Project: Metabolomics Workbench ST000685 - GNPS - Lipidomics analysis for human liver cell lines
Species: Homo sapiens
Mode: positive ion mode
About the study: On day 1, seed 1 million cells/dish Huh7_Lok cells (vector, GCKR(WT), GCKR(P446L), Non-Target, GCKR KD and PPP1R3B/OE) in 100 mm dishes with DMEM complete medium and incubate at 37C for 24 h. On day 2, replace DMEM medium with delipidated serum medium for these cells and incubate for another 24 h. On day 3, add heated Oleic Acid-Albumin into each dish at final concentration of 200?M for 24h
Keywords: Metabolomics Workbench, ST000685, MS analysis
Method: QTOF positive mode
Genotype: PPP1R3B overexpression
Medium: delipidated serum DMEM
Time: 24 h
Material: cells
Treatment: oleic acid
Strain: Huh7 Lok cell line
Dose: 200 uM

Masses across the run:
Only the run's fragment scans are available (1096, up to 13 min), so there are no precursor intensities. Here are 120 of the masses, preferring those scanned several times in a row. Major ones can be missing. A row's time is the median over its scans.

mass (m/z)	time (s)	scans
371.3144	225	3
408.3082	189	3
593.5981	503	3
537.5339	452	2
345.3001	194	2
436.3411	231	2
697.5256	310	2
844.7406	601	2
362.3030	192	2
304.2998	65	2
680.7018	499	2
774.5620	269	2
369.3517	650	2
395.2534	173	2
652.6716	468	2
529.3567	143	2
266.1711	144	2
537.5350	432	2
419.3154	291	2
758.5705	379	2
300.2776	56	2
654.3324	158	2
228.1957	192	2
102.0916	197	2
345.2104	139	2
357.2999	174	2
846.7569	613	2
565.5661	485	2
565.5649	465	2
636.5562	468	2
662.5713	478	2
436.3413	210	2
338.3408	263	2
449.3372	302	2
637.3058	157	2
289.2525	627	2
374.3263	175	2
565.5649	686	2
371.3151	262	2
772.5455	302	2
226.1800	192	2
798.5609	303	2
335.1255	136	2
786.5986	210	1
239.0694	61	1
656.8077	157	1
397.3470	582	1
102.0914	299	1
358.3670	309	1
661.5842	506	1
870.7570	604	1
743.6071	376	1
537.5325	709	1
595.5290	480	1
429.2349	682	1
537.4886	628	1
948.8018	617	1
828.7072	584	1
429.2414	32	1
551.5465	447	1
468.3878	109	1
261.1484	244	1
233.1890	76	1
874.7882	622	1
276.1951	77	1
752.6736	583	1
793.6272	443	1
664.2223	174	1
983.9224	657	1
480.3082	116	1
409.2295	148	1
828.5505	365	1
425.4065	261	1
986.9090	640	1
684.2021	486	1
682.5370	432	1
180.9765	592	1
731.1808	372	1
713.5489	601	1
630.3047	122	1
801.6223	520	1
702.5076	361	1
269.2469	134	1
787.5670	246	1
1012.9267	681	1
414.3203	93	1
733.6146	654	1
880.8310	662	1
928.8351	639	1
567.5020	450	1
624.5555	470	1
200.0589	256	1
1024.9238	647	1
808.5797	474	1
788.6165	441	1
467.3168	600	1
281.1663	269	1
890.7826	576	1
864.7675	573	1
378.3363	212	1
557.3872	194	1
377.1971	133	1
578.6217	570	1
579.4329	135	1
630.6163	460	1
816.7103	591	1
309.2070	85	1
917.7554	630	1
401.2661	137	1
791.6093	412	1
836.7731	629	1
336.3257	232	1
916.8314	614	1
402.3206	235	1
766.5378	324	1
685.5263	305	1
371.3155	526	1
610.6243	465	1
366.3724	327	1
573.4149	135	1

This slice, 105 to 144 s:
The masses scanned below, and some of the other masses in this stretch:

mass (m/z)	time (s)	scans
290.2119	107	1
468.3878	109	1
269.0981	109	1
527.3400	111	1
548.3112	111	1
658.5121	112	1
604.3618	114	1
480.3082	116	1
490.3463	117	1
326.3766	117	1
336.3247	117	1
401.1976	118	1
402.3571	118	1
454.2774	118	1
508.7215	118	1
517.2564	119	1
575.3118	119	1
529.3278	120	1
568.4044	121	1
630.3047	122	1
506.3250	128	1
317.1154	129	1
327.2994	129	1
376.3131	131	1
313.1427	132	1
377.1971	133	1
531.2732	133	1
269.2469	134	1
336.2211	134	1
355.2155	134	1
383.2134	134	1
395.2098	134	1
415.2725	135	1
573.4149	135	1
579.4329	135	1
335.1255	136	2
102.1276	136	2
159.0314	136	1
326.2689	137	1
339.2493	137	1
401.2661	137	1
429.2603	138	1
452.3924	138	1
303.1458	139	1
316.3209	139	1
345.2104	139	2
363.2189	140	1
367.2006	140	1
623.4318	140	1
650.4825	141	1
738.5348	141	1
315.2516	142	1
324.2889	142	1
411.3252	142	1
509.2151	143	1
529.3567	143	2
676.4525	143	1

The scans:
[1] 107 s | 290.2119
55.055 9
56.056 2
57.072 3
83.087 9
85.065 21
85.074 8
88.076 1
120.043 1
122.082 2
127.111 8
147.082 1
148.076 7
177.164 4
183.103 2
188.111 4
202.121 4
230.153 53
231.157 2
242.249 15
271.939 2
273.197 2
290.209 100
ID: Ion formula C18H28NO2+; adduct and structure open.
Peak formulas, by exact mass:
55.055 = C4H7+
85.065 = C5H9O+
127.111 = C8H15O+
148.076 = C9H10NO+
177.164 = C13H21+
202.121 = C13H16NO+ (loss of C5H12O)
230.153 = C15H20NO+ (loss of C3H8O)
290.209 = C18H28NO2+ precursor

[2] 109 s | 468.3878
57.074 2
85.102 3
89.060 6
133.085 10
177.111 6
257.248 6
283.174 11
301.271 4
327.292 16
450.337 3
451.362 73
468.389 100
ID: Likely formula C24H50O7 ([M+NH4]+, ion C24H54NO7+). Likely class: Organooxygen compounds. A better scan would help confirm this.
Candidates for C24H50O7 [M+NH4]+, with the chance of each:
Hexaethylene glycol monododecyl ether, CCCCCCCCCCCCOCCOCCOCCOCCOCCOCCO: 0.43
not listed: 0.57
Peak formulas, by exact mass:
257.248 = C16H33O2+
283.174 = C12H27O7+
451.362 = C24H51O7+ (loss of NH3)
468.389 = C24H54NO7+ precursor

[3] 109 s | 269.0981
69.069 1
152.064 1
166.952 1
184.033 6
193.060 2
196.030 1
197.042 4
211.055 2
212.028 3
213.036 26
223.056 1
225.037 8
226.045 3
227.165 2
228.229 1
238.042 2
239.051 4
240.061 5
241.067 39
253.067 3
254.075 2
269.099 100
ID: Likely 2,4-Diethyl-thioxanthen-9-one, CCc1cc(CC)c2sc3ccccc3c(=O)c2c1 (C17H16OS, [M+H]+). A better scan would help confirm this.
Candidates for C17H16OS [M+H]+, with the chance of each:
2,4-Diethyl-thioxanthen-9-one, CCc1cc(CC)c2sc3ccccc3c(=O)c2c1: 0.77
not listed: 0.23
Peak formulas, by exact mass:
184.033 = C12H8S+•
197.042 = C13H9S+ (loss of C4H8O)
213.036 = C13H9OS+ (loss of C4H8)
225.037 = C14H9OS+ (loss of C3H8)
239.051 = C15H11OS+ (loss of C2H6)
240.061 = C15H12OS+•
241.067 = C15H13OS+ (loss of C2H4)
253.067 = C16H13OS+ (loss of CH4)
269.099 = C17H17OS+ precursor

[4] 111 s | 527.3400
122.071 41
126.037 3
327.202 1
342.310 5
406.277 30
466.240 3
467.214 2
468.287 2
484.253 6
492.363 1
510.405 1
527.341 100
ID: Likely formula C30H47N4O2S ([M]+, ion C30H47N4O2S+).
Candidates for C30H47N4O2S [M]+, with the chance of each:
CCCCCC=CCC=CCCCCCCCC(=O)OCCc1sc[n+](Cc2cnc(C)nc2N)c1C (in silico): 0.13
CCCCCC=CCC=CCCCCCCCC(=O)Nc1nc(C)ncc1C[n+]1csc(CCO)c1C (in silico): 0.06
not listed: 0.81
Peak formulas, by exact mass:
122.071 = C6H8N3+
126.037 = C6H8NS+
342.310 = C19H40N3O2+
406.277 = C24H40NO2S+
527.341 = C30H47N4O2S+ precursor

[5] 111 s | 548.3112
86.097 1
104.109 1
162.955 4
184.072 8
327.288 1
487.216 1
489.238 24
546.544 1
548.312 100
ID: Neutral losses: C3H9N to 489.238. Low-mass fragments fit 86.097 C5H12N+.

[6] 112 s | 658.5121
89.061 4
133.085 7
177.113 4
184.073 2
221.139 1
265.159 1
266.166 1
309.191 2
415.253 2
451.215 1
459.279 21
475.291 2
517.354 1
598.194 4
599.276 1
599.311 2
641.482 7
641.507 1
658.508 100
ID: Best ion formula, uncertain: C33H72NO11+.
Candidates for C33H68O11 [M+NH4]+, with the chance of each:
CCCCCCCCCCCC(C)OCCOCCOCCOCCOCCOCCOCCOCCOCCOCCO: 0.28
C13-Alcohol-10-ethoxylate, CCCCCCCCCCCCCOCCOCCOCCOCCOCCOCCOCCOCCOCCOCCO: 0.10
not listed: 0.62
Peak formulas, by exact mass:
133.085 = C6H13O3+
177.113 = C8H17O4+
221.139 = C10H21O5+
265.159 = C19H21O+
309.191 = C14H29O7+
415.253 = C18H39O10+
459.279 = C20H43O11+
641.482 = C33H69O11+ (loss of NH3)
658.508 = C33H72NO11+ precursor

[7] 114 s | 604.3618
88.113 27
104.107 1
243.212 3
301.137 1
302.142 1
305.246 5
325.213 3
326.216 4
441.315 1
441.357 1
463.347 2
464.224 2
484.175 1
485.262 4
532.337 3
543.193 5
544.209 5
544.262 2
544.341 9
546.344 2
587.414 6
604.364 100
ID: Neutral losses: C2H4O2 to 544.341. Low-mass fragments fit 88.113 C5H14N+.

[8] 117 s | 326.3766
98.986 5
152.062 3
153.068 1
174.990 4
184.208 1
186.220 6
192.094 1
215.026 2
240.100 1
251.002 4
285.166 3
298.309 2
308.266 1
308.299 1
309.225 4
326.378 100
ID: [M]+ of C22H48N; a weak lead is Didecyl-dimethylammonium, CCCCCCCCCC[N+](C)(C)CCCCCCCCCC or something close to it.

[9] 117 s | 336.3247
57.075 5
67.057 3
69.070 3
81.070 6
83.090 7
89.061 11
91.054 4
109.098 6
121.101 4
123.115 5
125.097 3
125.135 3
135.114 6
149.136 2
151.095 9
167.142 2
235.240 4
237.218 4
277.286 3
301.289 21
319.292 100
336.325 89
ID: Best ion formula, uncertain: C22H42NO+. A better scan would help confirm this.

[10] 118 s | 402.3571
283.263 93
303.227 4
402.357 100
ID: Best ion formula, uncertain: C23H48NO4+.
Peak formulas, by exact mass:
283.263 = C18H35O2+
402.357 = C23H48NO4+ precursor

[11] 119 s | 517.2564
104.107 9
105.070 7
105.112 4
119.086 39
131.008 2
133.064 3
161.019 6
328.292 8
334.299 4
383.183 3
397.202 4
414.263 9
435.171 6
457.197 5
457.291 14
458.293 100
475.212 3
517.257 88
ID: Low-mass fragments fit 119.086 C9H11+, 105.070 C8H9+, 104.107 C5H14NO+.

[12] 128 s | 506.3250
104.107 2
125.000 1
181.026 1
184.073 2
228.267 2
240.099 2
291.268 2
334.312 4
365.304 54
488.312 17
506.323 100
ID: Level 3: LPE 20:2 | C25H48NO7P | [M+H]+.
Peak formulas, by exact mass:
334.312 = C22H40NO+
365.304 = C23H41O3+
488.312 = C25H47NO6P+ (loss of H2O)
506.323 = C25H49NO7P+ precursor

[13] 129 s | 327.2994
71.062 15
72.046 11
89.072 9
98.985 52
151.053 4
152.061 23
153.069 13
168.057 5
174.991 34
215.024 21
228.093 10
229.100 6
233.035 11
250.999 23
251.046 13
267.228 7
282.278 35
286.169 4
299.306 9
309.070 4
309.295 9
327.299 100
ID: Neutral losses: CH3NO to 282.278.

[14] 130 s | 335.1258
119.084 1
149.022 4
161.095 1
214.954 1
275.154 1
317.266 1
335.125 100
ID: Likely Benzyl butyl phthalate, CCCCOC(=O)c1ccccc1C(=O)OCc1ccccc1 or a close isomer (C19H20O4, [M+Na]+). Another ion of the same compound would help confirm this.
Peak formulas, by exact mass:
119.084 = C9H11+
149.022 = C8H5O3+
161.095 = C11H13O+
335.125 = C19H20NaO4+ precursor

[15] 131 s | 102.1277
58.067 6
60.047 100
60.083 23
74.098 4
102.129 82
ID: Best ion formula, uncertain: C6H16N+. Some main peaks are unassigned, so the spectrum may be mixed.

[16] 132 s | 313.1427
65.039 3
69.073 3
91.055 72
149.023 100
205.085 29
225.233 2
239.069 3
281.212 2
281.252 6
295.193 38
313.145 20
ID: Likely Benzyl butyl phthalate, CCCCOC(=O)c1ccccc1C(=O)OCc1ccccc1 or a close isomer (C19H20O4, [M+H]+). Likely class: Benzene and substituted derivatives. A better scan would help confirm this.
Peak formulas, by exact mass:
149.023 = C8H5O3+
205.085 = C12H13O3+
313.145 = C19H21O4+ precursor

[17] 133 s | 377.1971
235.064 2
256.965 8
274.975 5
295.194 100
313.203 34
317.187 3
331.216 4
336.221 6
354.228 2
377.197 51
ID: Tentative formulas, best first: C22H25N4O2+ 0.13.

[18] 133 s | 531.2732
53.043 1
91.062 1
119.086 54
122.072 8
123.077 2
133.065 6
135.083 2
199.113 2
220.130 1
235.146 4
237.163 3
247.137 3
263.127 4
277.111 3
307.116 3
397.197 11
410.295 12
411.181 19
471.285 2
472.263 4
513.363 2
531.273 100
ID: Low-mass fragments fit 119.086 C9H11+. Tentative formulas, best first: C25H43N2O8S+ 0.08.

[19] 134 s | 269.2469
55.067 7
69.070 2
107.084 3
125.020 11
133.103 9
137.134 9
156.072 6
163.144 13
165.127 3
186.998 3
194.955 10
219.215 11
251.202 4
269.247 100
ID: Best ion formula, uncertain: C17H33O2+. The call may need more than this one scan.

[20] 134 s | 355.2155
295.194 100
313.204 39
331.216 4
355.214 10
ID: Neutral losses: C2H2O to 313.204, C2H4O2 to 295.194.

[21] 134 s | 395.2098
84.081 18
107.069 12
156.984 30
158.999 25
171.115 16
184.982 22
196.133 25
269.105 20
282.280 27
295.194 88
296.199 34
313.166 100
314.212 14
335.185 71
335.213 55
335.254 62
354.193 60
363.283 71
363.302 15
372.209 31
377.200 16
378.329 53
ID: Neutral losses: H2O to 377.200. Low-mass fragments fit 107.069 C4H11O3+, 84.081 C5H10N+.

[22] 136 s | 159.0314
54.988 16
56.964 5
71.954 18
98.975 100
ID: Reads as inorganic or metal-containing ion.

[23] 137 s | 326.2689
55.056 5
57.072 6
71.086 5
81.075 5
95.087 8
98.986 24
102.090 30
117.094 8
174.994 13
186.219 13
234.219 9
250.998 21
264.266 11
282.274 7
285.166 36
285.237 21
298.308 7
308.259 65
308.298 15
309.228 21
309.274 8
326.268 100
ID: Best ion formula, uncertain: C19H36NO3+.

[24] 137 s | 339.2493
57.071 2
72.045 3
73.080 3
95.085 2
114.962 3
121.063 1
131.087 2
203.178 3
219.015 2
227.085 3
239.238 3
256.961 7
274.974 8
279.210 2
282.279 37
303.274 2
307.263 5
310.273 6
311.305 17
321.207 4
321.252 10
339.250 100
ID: Low-mass fragments fit 95.085 C7H11+, 72.045 C3H6NO+, 57.071 C4H9+.

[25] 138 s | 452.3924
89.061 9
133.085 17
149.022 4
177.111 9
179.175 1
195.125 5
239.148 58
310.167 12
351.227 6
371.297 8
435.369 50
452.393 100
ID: [M+NH4]+ of C24H50O6; a weak lead is CCCCCCCCCCCCCCOCCOCCOCCOCCOCCO or something close to it.
Candidates for C24H50O6 [M+NH4]+, with the chance of each:
CCCCCCCCCCCCCCOCCOCCOCCOCCOCCO: 0.43
CCCCCCCCCCCCC(C)OCCOCCOCCOCCOCCO (in silico): 0.05
not listed: 0.52
Peak formulas, by exact mass:
239.148 = C10H23O6+
435.369 = C24H51O6+ (loss of NH3)
452.393 = C24H54NO6+ precursor

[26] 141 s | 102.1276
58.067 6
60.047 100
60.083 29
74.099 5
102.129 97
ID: Best ion formula, uncertain: C6H16N+.

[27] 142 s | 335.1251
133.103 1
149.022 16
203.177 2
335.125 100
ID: Best ion formula, uncertain: C19H20NaO4+. A better scan would help confirm this.
Peak formulas, by exact mass:
149.022 = C8H5O3+
335.125 = C19H20NaO4+ precursor

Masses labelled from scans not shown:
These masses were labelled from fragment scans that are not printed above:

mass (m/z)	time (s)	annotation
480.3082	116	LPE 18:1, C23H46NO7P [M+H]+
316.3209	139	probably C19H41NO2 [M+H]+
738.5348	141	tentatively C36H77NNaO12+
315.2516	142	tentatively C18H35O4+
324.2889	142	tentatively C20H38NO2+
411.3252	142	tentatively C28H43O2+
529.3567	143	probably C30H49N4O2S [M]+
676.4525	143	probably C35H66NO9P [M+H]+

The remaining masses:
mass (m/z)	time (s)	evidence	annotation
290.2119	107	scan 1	C18H28NO2+
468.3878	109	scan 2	probably C24H50O7 [M+NH4]+
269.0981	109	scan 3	likely 2,4-Diethyl-thioxanthen-9-one, C17H16OS [M+H]+, usually a lab contaminant
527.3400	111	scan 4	probably C30H47N4O2S [M]+
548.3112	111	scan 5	unlabelled
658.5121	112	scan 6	tentatively C33H72NO11+
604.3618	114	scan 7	unlabelled
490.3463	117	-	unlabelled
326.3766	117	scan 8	tentatively Didecyl-dimethylammonium or an isomer, C22H48N [M]+, usually a lab contaminant
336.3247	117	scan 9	tentatively C22H42NO+
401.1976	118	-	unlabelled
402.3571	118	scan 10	tentatively C23H48NO4+
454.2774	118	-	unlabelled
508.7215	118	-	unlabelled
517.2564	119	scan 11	unlabelled
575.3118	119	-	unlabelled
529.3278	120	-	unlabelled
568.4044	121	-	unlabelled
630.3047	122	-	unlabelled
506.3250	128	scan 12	LPE 20:2, C25H48NO7P [M+H]+
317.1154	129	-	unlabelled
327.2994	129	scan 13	unlabelled
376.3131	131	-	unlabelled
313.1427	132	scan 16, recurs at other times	likely Benzyl butyl phthalate or an isomer, C19H20O4 [M+H]+, usually a lab contaminant (perhaps background, or a peak's tail)
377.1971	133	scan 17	unlabelled
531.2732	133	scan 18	unlabelled
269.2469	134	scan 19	tentatively C17H33O2+
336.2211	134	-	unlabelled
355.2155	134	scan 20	unlabelled
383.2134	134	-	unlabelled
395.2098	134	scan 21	unlabelled
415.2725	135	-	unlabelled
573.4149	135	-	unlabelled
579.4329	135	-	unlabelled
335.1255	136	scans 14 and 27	likely Benzyl butyl phthalate or an isomer, C19H20O4 [M+Na]+, usually a lab contaminant
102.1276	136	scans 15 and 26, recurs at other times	tentatively C6H16N+ (the spectrum may be mixed) (perhaps background, or a peak's tail)
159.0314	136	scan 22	probably an inorganic or metal-containing ion
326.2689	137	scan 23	tentatively C19H36NO3+
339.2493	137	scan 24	unlabelled
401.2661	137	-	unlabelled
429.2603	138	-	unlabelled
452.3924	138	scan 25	tentatively CCCCCCCCCCCCCCOCCOCCOCCOCCOCCO or an isomer, C24H50O6 [M+NH4]+, usually a lab contaminant
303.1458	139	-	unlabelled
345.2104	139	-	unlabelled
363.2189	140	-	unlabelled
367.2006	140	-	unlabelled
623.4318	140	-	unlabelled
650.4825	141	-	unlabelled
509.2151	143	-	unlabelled